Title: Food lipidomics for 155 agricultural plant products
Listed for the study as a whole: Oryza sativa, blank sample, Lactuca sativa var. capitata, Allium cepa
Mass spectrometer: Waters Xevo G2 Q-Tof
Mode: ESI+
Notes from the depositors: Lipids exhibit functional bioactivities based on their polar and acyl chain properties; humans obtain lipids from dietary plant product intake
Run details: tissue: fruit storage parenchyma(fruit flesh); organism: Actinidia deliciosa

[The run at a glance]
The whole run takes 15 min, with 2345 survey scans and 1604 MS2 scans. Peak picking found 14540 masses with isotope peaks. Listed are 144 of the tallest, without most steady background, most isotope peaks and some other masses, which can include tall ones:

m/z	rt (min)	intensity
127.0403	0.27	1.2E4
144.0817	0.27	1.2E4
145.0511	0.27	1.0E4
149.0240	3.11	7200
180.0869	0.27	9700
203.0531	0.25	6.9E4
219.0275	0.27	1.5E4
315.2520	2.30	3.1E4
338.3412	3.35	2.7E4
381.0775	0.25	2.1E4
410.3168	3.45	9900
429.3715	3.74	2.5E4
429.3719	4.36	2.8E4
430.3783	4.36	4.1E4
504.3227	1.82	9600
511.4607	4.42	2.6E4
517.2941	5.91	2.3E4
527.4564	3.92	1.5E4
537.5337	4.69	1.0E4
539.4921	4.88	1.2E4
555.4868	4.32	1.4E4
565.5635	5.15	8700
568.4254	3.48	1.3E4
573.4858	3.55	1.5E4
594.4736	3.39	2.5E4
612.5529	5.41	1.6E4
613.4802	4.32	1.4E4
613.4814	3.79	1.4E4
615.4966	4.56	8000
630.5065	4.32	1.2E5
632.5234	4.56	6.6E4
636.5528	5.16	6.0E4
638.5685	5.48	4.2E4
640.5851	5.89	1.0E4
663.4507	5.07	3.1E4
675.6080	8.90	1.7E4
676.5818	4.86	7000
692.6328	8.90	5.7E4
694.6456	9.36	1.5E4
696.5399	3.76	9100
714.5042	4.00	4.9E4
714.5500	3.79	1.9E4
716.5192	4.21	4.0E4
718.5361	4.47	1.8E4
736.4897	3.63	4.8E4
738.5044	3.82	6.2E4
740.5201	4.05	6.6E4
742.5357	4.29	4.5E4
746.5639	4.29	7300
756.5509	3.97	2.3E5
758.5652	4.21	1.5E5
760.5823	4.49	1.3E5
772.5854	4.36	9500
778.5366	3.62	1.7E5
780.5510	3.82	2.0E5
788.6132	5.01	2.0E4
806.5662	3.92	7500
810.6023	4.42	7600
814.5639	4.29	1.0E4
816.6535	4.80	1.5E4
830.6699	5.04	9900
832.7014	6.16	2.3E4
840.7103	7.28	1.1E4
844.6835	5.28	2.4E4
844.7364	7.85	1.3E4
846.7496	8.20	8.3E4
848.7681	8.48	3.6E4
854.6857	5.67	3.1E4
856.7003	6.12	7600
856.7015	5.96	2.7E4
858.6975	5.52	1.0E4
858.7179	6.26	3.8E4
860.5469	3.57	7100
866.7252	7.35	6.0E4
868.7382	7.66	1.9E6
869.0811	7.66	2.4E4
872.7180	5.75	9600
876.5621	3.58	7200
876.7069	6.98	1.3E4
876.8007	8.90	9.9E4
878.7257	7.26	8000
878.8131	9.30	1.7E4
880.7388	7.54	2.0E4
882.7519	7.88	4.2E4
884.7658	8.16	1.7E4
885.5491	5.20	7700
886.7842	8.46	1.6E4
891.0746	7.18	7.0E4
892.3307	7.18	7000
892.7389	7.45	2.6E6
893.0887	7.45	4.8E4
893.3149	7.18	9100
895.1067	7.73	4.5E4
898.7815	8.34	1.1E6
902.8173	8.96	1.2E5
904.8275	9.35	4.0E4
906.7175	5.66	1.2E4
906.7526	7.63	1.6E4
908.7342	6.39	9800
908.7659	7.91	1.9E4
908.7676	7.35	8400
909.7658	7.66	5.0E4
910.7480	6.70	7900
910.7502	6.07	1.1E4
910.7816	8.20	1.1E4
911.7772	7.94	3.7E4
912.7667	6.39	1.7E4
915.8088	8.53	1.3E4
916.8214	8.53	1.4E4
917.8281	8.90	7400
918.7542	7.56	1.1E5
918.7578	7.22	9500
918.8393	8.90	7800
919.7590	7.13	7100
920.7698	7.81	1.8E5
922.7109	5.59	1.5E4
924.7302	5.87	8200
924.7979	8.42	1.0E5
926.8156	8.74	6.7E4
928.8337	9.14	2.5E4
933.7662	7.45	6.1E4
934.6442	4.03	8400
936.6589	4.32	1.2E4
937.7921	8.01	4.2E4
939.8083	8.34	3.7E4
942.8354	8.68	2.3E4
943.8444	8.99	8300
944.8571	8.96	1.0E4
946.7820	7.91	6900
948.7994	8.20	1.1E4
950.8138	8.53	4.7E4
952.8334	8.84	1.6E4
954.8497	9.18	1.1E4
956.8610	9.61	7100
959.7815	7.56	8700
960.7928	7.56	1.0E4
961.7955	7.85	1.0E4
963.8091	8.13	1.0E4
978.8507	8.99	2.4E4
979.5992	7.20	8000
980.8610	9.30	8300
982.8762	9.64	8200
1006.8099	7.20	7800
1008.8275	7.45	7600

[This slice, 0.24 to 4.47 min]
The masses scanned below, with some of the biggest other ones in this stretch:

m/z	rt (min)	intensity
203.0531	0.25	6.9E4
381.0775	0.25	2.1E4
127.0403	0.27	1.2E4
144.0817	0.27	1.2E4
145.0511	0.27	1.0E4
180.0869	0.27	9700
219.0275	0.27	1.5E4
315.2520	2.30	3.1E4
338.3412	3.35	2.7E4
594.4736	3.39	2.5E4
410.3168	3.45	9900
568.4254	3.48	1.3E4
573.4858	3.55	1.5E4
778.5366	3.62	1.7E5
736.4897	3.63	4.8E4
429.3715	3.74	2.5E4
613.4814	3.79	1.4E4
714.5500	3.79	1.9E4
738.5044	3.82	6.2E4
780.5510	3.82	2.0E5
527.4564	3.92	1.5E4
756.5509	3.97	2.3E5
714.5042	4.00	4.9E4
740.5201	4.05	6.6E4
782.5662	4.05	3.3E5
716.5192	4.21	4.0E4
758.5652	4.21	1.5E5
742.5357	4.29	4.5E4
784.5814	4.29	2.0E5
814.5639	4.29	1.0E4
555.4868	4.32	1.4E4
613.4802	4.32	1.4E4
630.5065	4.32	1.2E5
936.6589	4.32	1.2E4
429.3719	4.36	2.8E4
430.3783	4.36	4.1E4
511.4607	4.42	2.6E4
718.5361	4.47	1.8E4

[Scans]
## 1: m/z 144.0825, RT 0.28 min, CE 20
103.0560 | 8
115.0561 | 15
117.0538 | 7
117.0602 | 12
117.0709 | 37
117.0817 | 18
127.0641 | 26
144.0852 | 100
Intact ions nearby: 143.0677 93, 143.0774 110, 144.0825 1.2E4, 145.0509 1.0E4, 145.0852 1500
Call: Mass differences fit HCN to 117.0709. No confident formula. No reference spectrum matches.

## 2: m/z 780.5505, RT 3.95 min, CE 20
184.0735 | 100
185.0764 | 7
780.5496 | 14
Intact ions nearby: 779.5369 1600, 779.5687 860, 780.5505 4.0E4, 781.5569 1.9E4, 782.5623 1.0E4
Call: Ion C44H79NO8P+, likely [M+H]+ of C44H78NO8P; structure open.
Peaks: m/z 780.5496 C44H79NO8P+ (precursor); m/z 184.0735 C5H15NO4P+

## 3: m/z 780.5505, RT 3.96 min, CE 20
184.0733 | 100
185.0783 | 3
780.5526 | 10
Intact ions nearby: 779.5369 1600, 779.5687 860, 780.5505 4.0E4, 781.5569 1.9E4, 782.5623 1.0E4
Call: Ion C44H79NO8P+, likely [M+H]+ of C44H78NO8P; structure open. This scan alone may not settle the call.
Peaks: m/z 780.5526 C44H79NO8P+ (precursor); m/z 184.0733 C5H15NO4P+

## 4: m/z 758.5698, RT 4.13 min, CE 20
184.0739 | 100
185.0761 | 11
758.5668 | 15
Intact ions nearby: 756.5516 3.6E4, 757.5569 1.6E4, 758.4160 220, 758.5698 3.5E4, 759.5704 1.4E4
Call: Ion C42H81NO8P+, likely [M+H]+ of C42H80NO8P; structure open.

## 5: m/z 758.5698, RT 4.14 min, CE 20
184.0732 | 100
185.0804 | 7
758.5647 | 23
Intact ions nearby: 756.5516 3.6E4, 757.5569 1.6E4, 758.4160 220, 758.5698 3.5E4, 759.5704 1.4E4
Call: Tentatively the lipid PC 34:2 (C42H80NO8P, [M+H]+).
Peaks: m/z 758.5647 C42H81NO8P+ (precursor); m/z 185.0804 C9H13O4+; m/z 184.0732 C5H15NO4P+

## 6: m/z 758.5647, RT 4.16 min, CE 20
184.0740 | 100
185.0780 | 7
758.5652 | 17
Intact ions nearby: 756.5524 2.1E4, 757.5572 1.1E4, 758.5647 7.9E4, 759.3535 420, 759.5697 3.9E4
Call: Tentatively the lipid PC 34:2 (C42H80NO8P, [M+H]+).

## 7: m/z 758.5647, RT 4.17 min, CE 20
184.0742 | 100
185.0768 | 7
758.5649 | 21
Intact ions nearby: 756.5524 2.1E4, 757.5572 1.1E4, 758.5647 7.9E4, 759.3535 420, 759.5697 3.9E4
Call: Tentatively the lipid PC 34:2 (C42H80NO8P, [M+H]+).

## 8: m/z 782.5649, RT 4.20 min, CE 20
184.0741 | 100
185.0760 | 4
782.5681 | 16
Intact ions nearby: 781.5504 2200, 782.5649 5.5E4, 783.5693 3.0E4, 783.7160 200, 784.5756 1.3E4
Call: Ion C44H81NO8P+, likely [M+H]+ of C44H80NO8P; structure open. Likely class: Glycerophospholipids.

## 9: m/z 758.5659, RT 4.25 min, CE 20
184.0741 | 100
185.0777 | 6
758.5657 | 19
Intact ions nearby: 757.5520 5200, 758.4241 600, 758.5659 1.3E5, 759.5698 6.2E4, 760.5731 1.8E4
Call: Tentatively the lipid PC 34:2 (C42H80NO8P, [M+H]+).

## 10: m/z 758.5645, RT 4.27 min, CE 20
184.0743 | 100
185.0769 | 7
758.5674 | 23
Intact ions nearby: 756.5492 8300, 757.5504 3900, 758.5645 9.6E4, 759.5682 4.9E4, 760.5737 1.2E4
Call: Tentatively the lipid PC 34:2 (C42H80NO8P, [M+H]+).

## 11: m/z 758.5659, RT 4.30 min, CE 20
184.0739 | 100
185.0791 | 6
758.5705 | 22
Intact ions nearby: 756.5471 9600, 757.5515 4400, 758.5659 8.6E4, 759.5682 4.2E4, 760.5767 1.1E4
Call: Tentatively the lipid PC 34:2 (C42H80NO8P, [M+H]+).

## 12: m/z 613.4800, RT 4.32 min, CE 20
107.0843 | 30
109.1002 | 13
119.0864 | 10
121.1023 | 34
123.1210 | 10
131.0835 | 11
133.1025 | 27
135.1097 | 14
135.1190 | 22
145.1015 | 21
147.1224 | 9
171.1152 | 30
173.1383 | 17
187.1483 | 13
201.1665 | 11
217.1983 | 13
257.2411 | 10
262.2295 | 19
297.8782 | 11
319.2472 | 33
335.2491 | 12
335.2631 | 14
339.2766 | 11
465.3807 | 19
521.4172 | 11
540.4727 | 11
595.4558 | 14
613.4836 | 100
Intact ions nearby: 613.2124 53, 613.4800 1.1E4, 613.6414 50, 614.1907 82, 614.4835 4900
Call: Tentative composition C39H65O5+. Another ion of the same compound would help confirm this.

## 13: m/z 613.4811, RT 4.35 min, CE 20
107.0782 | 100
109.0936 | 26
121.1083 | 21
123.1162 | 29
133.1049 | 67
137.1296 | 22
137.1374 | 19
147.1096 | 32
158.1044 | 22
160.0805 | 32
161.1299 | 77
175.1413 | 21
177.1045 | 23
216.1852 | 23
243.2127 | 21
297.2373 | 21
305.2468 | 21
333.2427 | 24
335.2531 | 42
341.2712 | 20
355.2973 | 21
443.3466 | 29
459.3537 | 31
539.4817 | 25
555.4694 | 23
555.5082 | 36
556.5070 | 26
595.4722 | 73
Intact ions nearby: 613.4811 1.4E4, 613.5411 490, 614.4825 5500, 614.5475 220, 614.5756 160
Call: Tentative composition C39H65O5+. Another ion of the same compound would help confirm this. Some main peaks are unassigned, so the spectrum may be mixed.

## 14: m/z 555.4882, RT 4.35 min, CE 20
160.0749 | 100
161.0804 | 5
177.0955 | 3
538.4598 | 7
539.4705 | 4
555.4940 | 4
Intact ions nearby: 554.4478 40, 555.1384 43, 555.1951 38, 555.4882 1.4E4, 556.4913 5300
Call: Ranked ion formulas (unconfirmed): C33H67N2O2S+ 0.16. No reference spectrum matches.

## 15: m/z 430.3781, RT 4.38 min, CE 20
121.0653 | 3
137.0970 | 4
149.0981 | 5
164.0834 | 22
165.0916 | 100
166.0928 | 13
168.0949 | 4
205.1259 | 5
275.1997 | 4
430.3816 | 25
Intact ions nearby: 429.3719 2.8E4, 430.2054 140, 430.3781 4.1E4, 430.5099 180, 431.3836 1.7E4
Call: Tentative composition C29H49O2+. The selected precursor is its M+1 isotope peak.

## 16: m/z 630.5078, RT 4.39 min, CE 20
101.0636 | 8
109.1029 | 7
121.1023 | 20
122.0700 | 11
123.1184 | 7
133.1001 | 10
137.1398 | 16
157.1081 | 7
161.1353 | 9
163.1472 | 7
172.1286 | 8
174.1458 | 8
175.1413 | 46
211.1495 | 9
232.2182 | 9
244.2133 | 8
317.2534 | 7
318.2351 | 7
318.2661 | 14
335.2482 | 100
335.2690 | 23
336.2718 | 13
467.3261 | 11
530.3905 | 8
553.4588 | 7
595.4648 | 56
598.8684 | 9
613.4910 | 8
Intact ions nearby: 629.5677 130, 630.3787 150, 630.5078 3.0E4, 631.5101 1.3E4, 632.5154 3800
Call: Tentative composition C39H68NO5+.
Peaks: m/z 553.4588 C37H61O3+ loss of C2H7NO2; m/z 318.2661 C17H36NO4+; m/z 211.1495 C16H19+; m/z 163.1472 C12H19+; m/z 133.1001 C10H13+; m/z 123.1184 C9H15+; m/z 109.1029 C8H13+

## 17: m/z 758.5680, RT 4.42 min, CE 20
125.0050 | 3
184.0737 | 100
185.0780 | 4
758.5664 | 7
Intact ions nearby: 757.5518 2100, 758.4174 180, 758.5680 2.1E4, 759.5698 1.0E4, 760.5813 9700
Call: Tentatively the lipid PC 34:2 (C42H80NO8P, [M+H]+).
Peaks: m/z 758.5664 C42H81NO8P+ (precursor); m/z 184.0737 C5H15NO4P+

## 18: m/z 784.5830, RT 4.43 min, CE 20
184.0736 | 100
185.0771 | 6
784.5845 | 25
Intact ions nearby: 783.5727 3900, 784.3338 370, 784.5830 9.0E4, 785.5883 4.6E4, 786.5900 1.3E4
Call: Ion C44H83NO8P+, likely [M+H]+ of C44H82NO8P; structure open.
Peaks: m/z 784.5845 C44H83NO8P+ (precursor); m/z 184.0736 C5H15NO4P+

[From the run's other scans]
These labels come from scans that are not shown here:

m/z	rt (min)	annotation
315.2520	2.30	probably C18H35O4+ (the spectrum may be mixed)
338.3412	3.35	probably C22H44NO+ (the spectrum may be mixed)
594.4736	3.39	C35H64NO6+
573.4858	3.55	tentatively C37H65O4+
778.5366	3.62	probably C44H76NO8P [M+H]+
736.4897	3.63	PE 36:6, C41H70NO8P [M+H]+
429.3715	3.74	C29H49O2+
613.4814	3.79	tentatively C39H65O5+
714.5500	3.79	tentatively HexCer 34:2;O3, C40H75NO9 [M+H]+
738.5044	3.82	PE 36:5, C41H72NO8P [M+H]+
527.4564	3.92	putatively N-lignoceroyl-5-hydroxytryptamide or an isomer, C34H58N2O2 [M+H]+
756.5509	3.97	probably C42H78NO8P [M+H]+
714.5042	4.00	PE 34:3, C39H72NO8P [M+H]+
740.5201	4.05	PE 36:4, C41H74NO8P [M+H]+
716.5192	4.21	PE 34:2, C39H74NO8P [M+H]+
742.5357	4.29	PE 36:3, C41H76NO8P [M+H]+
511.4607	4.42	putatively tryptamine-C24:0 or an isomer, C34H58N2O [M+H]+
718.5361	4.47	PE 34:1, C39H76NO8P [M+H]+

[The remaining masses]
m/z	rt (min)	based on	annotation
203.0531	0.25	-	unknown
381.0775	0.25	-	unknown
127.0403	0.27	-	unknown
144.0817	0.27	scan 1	unknown
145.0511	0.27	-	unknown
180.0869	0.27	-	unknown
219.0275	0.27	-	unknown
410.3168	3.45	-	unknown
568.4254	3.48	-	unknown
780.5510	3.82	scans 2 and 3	probably C44H78NO8P [M+H]+
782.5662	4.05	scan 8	probably C44H80NO8P [M+H]+
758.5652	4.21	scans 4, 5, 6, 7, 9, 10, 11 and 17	tentatively PC 34:2, C42H80NO8P [M+H]+
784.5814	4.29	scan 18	probably C44H82NO8P [M+H]+
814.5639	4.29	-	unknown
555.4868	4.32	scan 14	unknown
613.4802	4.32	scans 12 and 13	tentatively C39H65O5+
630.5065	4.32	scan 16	tentatively C39H68NO5+
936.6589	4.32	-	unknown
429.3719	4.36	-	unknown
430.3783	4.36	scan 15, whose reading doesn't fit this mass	unknown